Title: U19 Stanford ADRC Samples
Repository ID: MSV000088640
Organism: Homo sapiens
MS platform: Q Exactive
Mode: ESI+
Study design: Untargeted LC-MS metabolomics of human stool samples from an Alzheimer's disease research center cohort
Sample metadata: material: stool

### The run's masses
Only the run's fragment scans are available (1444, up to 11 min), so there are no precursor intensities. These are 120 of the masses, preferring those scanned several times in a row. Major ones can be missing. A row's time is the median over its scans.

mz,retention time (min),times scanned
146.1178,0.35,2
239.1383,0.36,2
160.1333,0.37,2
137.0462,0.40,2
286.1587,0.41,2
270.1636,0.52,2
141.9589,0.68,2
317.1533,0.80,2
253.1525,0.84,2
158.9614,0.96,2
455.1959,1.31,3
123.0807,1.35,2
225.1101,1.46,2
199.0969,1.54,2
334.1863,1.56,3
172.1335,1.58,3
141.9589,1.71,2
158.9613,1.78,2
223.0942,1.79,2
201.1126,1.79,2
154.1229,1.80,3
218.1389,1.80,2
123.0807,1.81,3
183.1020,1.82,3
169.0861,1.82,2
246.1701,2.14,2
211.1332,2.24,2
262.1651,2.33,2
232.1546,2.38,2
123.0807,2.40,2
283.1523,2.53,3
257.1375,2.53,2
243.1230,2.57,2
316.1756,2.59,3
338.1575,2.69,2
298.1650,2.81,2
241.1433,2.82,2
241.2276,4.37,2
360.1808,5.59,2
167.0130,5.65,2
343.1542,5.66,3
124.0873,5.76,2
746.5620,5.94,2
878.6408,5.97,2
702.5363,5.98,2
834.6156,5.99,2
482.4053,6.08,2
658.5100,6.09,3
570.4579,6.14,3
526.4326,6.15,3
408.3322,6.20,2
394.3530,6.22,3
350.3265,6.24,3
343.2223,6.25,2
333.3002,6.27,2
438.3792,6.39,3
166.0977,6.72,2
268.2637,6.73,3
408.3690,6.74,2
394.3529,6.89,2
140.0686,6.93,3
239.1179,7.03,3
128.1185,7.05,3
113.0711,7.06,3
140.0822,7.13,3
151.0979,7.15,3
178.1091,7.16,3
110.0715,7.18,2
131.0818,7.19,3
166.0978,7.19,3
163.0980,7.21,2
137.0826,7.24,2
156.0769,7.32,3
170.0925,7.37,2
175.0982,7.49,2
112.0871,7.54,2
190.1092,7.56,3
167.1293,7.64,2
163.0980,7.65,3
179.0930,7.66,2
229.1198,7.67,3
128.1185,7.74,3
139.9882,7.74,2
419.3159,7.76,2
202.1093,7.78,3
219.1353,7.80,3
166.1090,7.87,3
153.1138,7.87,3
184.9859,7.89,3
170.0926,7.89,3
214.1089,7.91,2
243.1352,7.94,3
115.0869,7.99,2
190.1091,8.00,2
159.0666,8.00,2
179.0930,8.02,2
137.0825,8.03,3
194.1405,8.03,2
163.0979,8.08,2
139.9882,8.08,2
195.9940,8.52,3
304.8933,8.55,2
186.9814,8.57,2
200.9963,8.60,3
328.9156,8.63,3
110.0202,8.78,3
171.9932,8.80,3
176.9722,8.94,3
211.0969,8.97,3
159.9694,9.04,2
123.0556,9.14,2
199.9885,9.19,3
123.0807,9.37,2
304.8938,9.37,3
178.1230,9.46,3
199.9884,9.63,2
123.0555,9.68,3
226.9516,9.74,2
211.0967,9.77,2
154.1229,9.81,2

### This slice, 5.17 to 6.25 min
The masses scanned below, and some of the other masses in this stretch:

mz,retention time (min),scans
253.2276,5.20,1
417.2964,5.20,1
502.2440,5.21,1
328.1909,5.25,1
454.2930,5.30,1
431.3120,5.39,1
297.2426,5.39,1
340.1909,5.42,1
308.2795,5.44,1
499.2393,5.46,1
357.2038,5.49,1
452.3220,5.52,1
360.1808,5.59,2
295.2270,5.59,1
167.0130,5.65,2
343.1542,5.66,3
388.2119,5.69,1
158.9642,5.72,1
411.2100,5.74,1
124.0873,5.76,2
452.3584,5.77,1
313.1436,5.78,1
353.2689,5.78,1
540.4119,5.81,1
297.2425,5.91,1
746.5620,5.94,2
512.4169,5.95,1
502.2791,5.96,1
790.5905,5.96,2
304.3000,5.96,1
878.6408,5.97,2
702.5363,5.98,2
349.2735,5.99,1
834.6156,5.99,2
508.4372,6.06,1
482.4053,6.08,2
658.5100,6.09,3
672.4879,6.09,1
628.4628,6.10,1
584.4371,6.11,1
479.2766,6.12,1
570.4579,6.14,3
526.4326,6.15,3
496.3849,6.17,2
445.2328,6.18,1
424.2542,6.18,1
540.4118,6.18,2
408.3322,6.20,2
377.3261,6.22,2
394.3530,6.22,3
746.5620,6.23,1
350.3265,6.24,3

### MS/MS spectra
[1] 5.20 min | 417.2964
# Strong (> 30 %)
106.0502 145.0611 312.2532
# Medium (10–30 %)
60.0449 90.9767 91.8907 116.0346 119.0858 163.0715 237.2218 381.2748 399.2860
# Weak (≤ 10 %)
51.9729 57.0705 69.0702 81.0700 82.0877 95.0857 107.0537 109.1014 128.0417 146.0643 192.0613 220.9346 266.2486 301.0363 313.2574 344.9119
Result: C21H41N2O6+; most likely C21H40N2O6 as [M+H]+. No structure assigned. Likely class: Carboxylic acids and derivatives.
Assigned peaks:
57.0705: C4H9+
60.0449: C2H6NO+
69.0702: C5H9+
81.0700: C6H9+
95.0857: C7H11+
106.0502: C3H8NO3+
109.1014: C8H13+
116.0346: C4H6NO3+
119.0858: C9H11+
145.0611: C5H9N2O3+
163.0715: C5H11N2O4+
237.2218: C16H29O+
266.2486: C17H32NO+
312.2532: C18H34NO3+
381.2748: C21H37N2O4+ (loss of 2 H2O)
399.2860: C21H39N2O5+ (loss of H2O)
Chance of each structure for C21H40N2O6 [M+H]+:
15% CCCCCCCCCCCCCC(O)CC(=O)NCC(=O)NC(CO)C(=O)O (in silico)
6% CC(C)CCCCCCCCCCC(O)CC(=O)NCC(=O)NC(CO)C(=O)O (in silico)
79% none of these

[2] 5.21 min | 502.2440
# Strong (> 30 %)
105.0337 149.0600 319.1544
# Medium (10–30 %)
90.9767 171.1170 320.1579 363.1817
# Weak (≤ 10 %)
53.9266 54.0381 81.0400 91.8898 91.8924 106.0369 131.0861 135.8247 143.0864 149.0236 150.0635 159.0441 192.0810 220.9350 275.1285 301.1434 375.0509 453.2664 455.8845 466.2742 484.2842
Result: C27H36NO8+; most likely C27H32O8 as [M+NH4]+. No structure assigned.
Assigned peaks:
105.0337: C7H5O+
131.0861: C10H11+
149.0236: C8H5O3+
149.0600: C9H9O2+
171.1170: C13H15+
301.1434: C18H21O4+
319.1544: C18H23O5+
363.1817: C20H27O6+
Chance of each structure for C27H32O8 [M+NH4]+:
17% O=C(CCCCCCCC(=O)OCCOC(=O)c1ccccc1)OCCOC(=O)c1ccccc1 (in silico)
83% none of these

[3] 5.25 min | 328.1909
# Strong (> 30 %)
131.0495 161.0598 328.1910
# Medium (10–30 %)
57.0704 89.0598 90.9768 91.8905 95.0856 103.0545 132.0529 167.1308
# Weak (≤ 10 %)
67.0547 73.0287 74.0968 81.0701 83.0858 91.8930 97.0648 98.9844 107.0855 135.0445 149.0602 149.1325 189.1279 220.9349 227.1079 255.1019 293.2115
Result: Composition C20H26NO3+; not identified further.
Assigned peaks:
57.0704: C4H9+
67.0547: C5H7+
73.0287: C3H5O2+
74.0968: C4H12N+
81.0701: C6H9+
83.0858: C6H11+
95.0856: C7H11+
97.0648: C6H9O+
103.0545: C8H7+
107.0855: C8H11+
131.0495: C9H7O+
135.0445: C8H7O2+
149.0602: C9H9O2+
149.1325: C11H17+
161.0598: C10H9O2+
189.1279: C13H17O+
227.1079: C15H15O2+
255.1019: C16H15O3+ (loss of C4H11N)
328.1910: C20H26NO3+ (precursor)

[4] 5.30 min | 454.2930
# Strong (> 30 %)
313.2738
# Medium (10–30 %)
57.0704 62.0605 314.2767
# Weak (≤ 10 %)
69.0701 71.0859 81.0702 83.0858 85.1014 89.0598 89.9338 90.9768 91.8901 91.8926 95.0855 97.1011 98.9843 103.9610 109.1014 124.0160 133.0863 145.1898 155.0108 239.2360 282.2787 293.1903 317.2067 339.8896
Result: [M+H]+ of LPE 16:0, C21H44NO7P (rule-based lipid annotation).
Assigned peaks:
57.0704: C4H9+
62.0605: C2H8NO+
69.0701: C5H9+
71.0859: C5H11+
81.0702: C6H9+
83.0858: C6H11+
85.1014: C6H13+
89.0598: C4H9O2+
95.0855: C7H11+
97.1011: C7H13+
98.9843: H4O4P+
109.1014: C8H13+
124.0160: C2H7NO3P+
133.0863: C6H13O3+
155.0108: C3H8O5P+
282.2787: C18H36NO+
313.2738: C19H37O3+

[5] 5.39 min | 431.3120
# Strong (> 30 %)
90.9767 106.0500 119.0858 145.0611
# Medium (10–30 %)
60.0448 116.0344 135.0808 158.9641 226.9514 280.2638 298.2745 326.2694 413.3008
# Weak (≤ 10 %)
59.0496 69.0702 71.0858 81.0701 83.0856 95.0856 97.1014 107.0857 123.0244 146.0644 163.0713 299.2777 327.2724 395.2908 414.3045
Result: C22H43N2O6+; most likely C22H42N2O6 as [M+H]+. No structure assigned. Likely class: Carboxylic acids and derivatives.
Assigned peaks:
59.0496: C3H7O+
60.0448: C2H6NO+
69.0702: C5H9+
81.0701: C6H9+
83.0856: C6H11+
95.0856: C7H11+
97.1014: C7H13+
106.0500: C3H8NO3+
107.0857: C8H11+
116.0344: C4H6NO3+
119.0858: C9H11+
135.0808: C9H11O+
145.0611: C5H9N2O3+
163.0713: C5H11N2O4+
280.2638: C18H34NO+
298.2745: C18H36NO2+
326.2694: C19H36NO3+
395.2908: C22H39N2O4+ (loss of 2 H2O)
413.3008: C22H41N2O5+ (loss of H2O)

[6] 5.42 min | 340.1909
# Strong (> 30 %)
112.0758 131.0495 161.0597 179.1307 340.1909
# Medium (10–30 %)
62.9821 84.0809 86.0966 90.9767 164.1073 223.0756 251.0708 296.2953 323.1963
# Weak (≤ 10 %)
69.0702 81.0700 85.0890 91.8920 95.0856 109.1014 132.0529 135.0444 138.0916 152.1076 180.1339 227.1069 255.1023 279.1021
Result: Composition C21H26NO3+; not identified further. Likely class: Benzodioxoles.
Assigned peaks:
69.0702: C5H9+
81.0700: C6H9+
84.0809: C5H10N+
86.0966: C5H12N+
95.0856: C7H11+
109.1014: C8H13+
112.0758: C6H10NO+
131.0495: C9H7O+
135.0444: C8H7O2+
138.0916: C8H12NO+
152.1076: C9H14NO+
161.0597: C10H9O2+
164.1073: C10H14NO+
179.1307: C11H17NO+•
223.0756: C15H11O2+
227.1069: C15H15O2+
255.1023: C16H15O3+ (loss of C5H11N)
340.1909: C21H26NO3+ (precursor)

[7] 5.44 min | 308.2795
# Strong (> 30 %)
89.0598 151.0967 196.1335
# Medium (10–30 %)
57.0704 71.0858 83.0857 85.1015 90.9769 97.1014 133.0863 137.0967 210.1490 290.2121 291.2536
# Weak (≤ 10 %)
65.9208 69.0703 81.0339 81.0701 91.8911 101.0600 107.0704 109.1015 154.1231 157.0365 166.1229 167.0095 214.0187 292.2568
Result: C16H38NO4+; most likely C16H34O4 as [M+NH4]+. No structure assigned. Likely class: Organooxygen compounds.
Assigned peaks:
57.0704: C4H9+
69.0703: C5H9+
71.0858: C5H11+
81.0339: C5H5O+
81.0701: C6H9+
83.0857: C6H11+
85.1015: C6H13+
97.1014: C7H13+
101.0600: C5H9O2+
107.0704: C4H11O3+
109.1015: C8H13+
137.0967: C9H13O+
151.0967: C6H15O4+
154.1231: C9H16NO+
291.2536: C16H35O4+ (loss of NH3)
Chance of each structure for C16H34O4 [M+NH4]+:
49% 2-[2-(2-decoxyethoxy)ethoxy]ethanol, CCCCCCCCCCOCCOCCOCCO
14% 2-[2-[2-(8-methylnonoxy)ethoxy]ethoxy]ethanol, CC(C)CCCCCCCOCCOCCOCCO
6% 2-[2-[2-(3-methylnonoxy)ethoxy]ethoxy]ethanol, CCCCCCC(C)CCOCCOCCOCCO
4% 2-[2-[2-(7-methylnonoxy)ethoxy]ethoxy]ethanol, CCC(C)CCCCCCOCCOCCOCCO
27% none of these

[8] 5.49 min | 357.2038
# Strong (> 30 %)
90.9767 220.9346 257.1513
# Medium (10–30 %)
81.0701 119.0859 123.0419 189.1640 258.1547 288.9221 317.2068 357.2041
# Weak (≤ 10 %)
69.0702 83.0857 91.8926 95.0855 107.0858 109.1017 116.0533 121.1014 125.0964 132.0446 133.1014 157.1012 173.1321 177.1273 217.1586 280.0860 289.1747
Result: C20H30NaO4+; most likely C20H30O4 as [M+Na]+. No structure assigned.

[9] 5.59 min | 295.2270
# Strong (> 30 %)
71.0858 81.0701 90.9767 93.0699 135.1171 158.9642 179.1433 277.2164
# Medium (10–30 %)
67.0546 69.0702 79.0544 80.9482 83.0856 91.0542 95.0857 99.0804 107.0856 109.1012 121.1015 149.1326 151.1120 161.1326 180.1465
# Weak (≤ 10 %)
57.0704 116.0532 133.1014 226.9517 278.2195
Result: C18H31O3+; most likely C18H30O3 as [M+H]+. No structure assigned.
Assigned peaks:
57.0704: C4H9+
67.0546: C5H7+
69.0702: C5H9+
71.0858: C5H11+
79.0544: C6H7+
81.0701: C6H9+
83.0856: C6H11+
91.0542: C7H7+
93.0699: C7H9+
95.0857: C7H11+
99.0804: C6H11O+
107.0856: C8H11+
109.1012: C8H13+
121.1015: C9H13+
133.1014: C10H13+
135.1171: C10H15+
149.1326: C11H17+
151.1120: C10H15O+
161.1326: C12H17+
179.1433: C12H19O+
277.2164: C18H29O2+ (loss of H2O)

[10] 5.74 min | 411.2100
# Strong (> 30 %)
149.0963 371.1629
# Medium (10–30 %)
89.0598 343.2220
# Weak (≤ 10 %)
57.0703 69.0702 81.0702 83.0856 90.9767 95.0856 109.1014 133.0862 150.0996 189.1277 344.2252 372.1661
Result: Small ions: 149.0963 C10H13O+, 95.0856 C7H11+, 89.0598 C4H9O2+.

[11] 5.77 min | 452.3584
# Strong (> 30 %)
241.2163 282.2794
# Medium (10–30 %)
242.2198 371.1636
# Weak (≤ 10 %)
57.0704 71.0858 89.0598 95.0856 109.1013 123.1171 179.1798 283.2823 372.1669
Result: C23H50NO7+; most likely C23H46O7 as [M+NH4]+. No structure assigned.
Assigned peaks:
57.0704: C4H9+
71.0858: C5H11+
89.0598: C4H9O2+
95.0856: C7H11+
109.1013: C8H13+
123.1171: C9H15+
179.1798: C13H23+
241.2163: C15H29O2+

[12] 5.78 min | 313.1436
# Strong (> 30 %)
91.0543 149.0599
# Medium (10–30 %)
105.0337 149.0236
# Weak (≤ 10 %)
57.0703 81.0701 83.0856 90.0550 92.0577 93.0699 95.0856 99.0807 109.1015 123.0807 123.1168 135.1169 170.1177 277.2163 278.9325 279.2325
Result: C19H21O4+; most likely C19H20O4 as [M+H]+. No structure assigned.
Assigned peaks:
57.0703: C4H9+
83.0856: C6H11+
91.0543: C7H7+
93.0699: C7H9+
95.0856: C7H11+
105.0337: C7H5O+
109.1015: C8H13+
149.0236: C8H5O3+
149.0599: C9H9O2+

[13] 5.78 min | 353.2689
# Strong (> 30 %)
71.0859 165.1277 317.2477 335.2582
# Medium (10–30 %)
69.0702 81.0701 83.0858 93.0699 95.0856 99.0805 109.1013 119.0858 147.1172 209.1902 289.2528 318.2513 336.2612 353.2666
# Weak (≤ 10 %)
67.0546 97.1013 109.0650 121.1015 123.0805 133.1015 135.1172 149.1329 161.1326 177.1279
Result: C21H37O4+; most likely C21H36O4 as [M+H]+. No structure assigned.
Assigned peaks:
67.0546: C5H7+
69.0702: C5H9+
71.0859: C5H11+
81.0701: C6H9+
83.0858: C6H11+
93.0699: C7H9+
95.0856: C7H11+
97.1013: C7H13+
99.0805: C6H11O+
109.0650: C7H9O+
109.1013: C8H13+
119.0858: C9H11+
121.1015: C9H13+
123.0805: C8H11O+
133.1015: C10H13+
135.1172: C10H15+
147.1172: C11H15+
149.1329: C11H17+
161.1326: C12H17+
165.1277: C11H17O+
177.1279: C12H17O+
209.1902: C14H25O+
289.2528: C20H33O+ (loss of CH2O2 + H2O)
317.2477: C21H33O2+ (loss of 2 H2O)
335.2582: C21H35O3+ (loss of H2O)
353.2666: C21H37O4+ (precursor)

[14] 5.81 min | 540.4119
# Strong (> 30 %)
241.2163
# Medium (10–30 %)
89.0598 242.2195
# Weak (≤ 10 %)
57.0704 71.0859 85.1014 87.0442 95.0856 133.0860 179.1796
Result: Small ions: 133.0860 C6H13O3+, 89.0598 C4H9O2+, 71.0859 C5H11+, 57.0704 C4H9+. Formula candidates: C27H58NO9+ 0.22.

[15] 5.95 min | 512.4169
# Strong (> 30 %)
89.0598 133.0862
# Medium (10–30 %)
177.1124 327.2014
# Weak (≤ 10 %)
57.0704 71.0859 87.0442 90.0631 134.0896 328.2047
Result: C26H58NO8+; most likely C26H54O8 as [M+NH4]+. No structure assigned. Likely class: Organooxygen compounds.
Assigned peaks:
89.0598: C4H9O2+
133.0862: C6H13O3+
177.1124: C8H17O4+
327.2014: C14H31O8+

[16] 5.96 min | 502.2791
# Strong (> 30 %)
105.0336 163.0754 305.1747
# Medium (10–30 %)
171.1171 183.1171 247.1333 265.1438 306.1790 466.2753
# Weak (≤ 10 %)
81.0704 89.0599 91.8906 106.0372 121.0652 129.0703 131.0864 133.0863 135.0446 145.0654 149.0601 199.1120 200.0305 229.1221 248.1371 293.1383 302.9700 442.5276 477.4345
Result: Small ions: 171.1171 C13H15+, 133.0863 C6H13O3+, 129.0703 C10H9+, 121.0652 C8H9O+, 89.0599 C4H9O2+, 81.0704 C6H9+.

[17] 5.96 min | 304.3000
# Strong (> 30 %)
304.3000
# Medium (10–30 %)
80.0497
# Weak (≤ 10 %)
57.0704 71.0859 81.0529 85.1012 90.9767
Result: Composition C21H38N+; not identified further. Likely class: Pyridines and derivatives.
Assigned peaks:
57.0704: C4H9+
71.0859: C5H11+
80.0497: C5H6N+
304.3000: C21H38N+ (precursor)

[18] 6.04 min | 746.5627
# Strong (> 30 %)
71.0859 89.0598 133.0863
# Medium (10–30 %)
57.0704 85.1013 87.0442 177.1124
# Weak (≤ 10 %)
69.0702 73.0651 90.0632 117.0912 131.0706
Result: C37H80NO13+; most likely C37H76O13 as [M+NH4]+. No structure assigned. Likely class: Organooxygen compounds.
Assigned peaks:
57.0704: C4H9+
71.0859: C5H11+
73.0651: C4H9O+
85.1013: C6H13+
87.0442: C4H7O2+
89.0598: C4H9O2+
117.0912: C6H13O2+
133.0863: C6H13O3+
177.1124: C8H17O4+

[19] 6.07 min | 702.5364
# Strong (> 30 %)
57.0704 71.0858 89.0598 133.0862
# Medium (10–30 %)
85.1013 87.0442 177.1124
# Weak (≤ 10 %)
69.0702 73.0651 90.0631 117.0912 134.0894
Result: C35H76NO12+; most likely C35H72O12 as [M+NH4]+. No structure assigned. Likely class: Organooxygen compounds.
Assigned peaks:
57.0704: C4H9+
71.0858: C5H11+
73.0651: C4H9O+
85.1013: C6H13+
87.0442: C4H7O2+
89.0598: C4H9O2+
117.0912: C6H13O2+
133.0862: C6H13O3+
177.1124: C8H17O4+

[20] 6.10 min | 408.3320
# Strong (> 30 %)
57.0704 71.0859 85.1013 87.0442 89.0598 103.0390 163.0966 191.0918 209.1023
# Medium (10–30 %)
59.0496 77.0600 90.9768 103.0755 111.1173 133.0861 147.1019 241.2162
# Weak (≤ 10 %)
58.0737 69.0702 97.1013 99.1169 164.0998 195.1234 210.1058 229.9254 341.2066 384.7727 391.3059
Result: C21H46NO6+; most likely C21H42O6 as [M+NH4]+. No structure assigned.
Assigned peaks:
57.0704: C4H9+
59.0496: C3H7O+
69.0702: C5H9+
71.0859: C5H11+
77.0600: C3H9O2+
85.1013: C6H13+
87.0442: C4H7O2+
97.1013: C7H13+
99.1169: C7H15+
103.0390: C4H7O3+
103.0755: C5H11O2+
111.1173: C8H15+
147.1019: C7H15O3+
163.0966: C7H15O4+
191.0918: C8H15O5+
195.1234: C8H19O5+
209.1023: C8H17O6+
391.3059: C21H43O6+ (loss of NH3)

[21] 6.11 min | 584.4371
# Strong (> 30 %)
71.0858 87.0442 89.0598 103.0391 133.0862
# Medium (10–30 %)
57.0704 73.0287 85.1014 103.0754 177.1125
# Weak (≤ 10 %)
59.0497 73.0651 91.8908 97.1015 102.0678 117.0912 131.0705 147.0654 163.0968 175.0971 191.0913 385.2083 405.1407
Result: C29H62NO10+; most likely C29H58O10 as [M+NH4]+. No structure assigned. Likely class: Carboxylic acids and derivatives.
Assigned peaks:
57.0704: C4H9+
59.0497: C3H7O+
71.0858: C5H11+
73.0287: C3H5O2+
73.0651: C4H9O+
85.1014: C6H13+
87.0442: C4H7O2+
89.0598: C4H9O2+
103.0391: C4H7O3+
103.0754: C5H11O2+
117.0912: C6H13O2+
131.0705: C6H11O3+
133.0862: C6H13O3+
147.0654: C6H11O4+
177.1125: C8H17O4+
385.2083: C16H33O10+
Chance of each structure for C29H58O10 [M+NH4]+:
50% CCCCCCCCCCCCCOCCOCCOCCOCCOCCOCCOCCOCC(=O)O
50% none of these

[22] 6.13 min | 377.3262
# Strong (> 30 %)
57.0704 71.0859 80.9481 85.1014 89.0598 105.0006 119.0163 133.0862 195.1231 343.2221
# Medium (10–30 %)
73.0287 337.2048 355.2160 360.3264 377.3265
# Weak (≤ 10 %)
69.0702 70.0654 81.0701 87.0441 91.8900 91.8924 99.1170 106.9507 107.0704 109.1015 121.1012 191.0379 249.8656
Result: C21H45O5+; most likely C21H44O5 as [M+H]+. No structure assigned.
Assigned peaks:
57.0704: C4H9+
69.0702: C5H9+
71.0859: C5H11+
73.0287: C3H5O2+
81.0701: C6H9+
85.1014: C6H13+
87.0441: C4H7O2+
99.1170: C7H15+
107.0704: C4H11O3+
109.1015: C8H13+
121.1012: C9H13+
195.1231: C8H19O5+
377.3265: C21H45O5+ (precursor)
Chance of each structure for C21H44O5 [M+H]+:
38% 2-[2-[2-(2-tridecoxyethoxy)ethoxy]ethoxy]ethanol, CCCCCCCCCCCCCOCCOCCOCCOCCO
6% 2-[2-[2-(2-tridecan-7-yloxyethoxy)ethoxy]ethoxy]ethanol, CCCCCCC(CCCCCC)OCCOCCOCCOCCO
5% 2-[2-[2-(2-tridecan-6-yloxyethoxy)ethoxy]ethoxy]ethanol, CCCCCCCC(CCCCC)OCCOCCOCCOCCO
4% 2-[2-[2-(2-tridecan-5-yloxyethoxy)ethoxy]ethoxy]ethanol, CCCCCCCCC(CCCC)OCCOCCOCCOCCO
47% none of these

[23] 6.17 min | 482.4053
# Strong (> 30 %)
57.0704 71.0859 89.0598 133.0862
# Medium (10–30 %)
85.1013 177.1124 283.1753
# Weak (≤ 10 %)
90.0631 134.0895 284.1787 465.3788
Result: C25H56NO7+; most likely C25H52O7 as [M+NH4]+. No structure assigned.
Assigned peaks:
57.0704: C4H9+
71.0859: C5H11+
85.1013: C6H13+
283.1753: C12H27O7+
465.3788: C25H53O7+ (loss of NH3)

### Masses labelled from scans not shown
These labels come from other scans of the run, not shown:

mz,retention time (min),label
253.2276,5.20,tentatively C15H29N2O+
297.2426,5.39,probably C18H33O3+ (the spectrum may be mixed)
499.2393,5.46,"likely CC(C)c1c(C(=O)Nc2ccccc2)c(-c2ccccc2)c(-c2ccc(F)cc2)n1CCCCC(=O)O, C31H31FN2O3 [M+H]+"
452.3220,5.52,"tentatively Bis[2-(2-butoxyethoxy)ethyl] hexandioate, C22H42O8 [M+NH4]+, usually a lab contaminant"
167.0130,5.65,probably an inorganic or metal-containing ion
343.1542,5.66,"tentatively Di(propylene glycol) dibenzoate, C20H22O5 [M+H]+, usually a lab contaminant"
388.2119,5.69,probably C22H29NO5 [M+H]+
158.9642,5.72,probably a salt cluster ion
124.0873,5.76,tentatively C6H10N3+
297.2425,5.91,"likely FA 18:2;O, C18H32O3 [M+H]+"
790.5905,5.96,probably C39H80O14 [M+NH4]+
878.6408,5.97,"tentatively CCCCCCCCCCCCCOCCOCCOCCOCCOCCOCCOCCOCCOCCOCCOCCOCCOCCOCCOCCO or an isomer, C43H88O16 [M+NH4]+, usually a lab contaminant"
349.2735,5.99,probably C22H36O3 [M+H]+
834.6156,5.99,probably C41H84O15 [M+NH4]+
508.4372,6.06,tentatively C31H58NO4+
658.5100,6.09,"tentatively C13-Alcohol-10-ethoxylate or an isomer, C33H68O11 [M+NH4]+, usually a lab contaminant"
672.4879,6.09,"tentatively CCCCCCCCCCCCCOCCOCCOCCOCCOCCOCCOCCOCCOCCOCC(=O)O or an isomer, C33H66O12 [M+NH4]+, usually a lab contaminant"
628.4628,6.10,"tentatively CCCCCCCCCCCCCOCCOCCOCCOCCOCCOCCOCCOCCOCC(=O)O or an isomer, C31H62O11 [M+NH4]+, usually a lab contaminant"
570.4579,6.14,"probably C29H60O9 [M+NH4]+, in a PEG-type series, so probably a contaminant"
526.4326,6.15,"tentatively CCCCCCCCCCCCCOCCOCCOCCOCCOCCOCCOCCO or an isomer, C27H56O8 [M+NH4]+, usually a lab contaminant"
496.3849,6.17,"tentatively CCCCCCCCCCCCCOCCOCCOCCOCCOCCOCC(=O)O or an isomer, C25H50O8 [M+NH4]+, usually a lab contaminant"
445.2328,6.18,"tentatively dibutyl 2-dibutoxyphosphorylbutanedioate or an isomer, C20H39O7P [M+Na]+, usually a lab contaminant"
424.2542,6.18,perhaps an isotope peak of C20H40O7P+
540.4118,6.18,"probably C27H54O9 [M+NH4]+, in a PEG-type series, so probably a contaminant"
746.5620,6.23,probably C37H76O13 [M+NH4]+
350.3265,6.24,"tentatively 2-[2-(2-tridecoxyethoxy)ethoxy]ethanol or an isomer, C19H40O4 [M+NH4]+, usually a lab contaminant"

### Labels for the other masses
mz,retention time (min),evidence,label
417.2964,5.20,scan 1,probably C21H40N2O6 [M+H]+
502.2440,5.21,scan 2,probably C27H32O8 [M+NH4]+
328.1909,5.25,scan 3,C20H26NO3+
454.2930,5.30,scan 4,"LPE 16:0, C21H44NO7P [M+H]+"
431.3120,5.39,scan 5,probably C22H42N2O6 [M+H]+
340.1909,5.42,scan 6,C21H26NO3+
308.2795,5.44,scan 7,probably C16H34O4 [M+NH4]+
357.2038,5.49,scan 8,probably C20H30O4 [M+Na]+
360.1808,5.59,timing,"probably [M+NH4]+ of the molecule that gives 343.1542 (tentatively Di(propylene glycol) dibenzoate), usually a lab contaminant"
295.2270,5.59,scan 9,probably C18H30O3 [M+H]+
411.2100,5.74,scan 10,unknown
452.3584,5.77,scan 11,probably C23H46O7 [M+NH4]+
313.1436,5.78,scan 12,probably C19H20O4 [M+H]+
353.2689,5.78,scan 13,probably C21H36O4 [M+H]+
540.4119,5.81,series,"likely an ethoxylated polymer, in a series with steps of C2H4O"
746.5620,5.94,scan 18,probably C37H76O13 [M+NH4]+
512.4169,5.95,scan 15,"probably C26H54O8 [M+NH4]+, in a PEG-type series, so probably a contaminant"
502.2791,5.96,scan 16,unknown
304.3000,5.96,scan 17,C21H38N+
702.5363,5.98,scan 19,probably C35H72O12 [M+NH4]+
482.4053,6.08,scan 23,"probably C25H52O7 [M+NH4]+, in a PEG-type series, so probably a contaminant"
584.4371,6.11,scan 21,"probably C29H58O10 [M+NH4]+, in a PEG-type series, so probably a contaminant"
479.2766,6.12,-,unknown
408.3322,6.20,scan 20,"probably C21H42O6 [M+NH4]+, in a PEG-type series, so probably a contaminant"
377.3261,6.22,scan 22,probably C21H44O5 [M+H]+
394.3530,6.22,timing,probably [M+NH4]+ of the molecule that gives 377.3261 (C21H44O5)

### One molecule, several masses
- At 5.66 min, 2 masses probably come from one molecule, tentatively Di(propylene glycol) dibenzoate (C20H22O5), usually a lab contaminant: 343.1542 [M+H]+ and 360.1808 [M+NH4]+.
- At 6.22 min, 2 masses probably come from one molecule, C21H44O5: 377.3261 [M+H]+ and 394.3530 [M+NH4]+.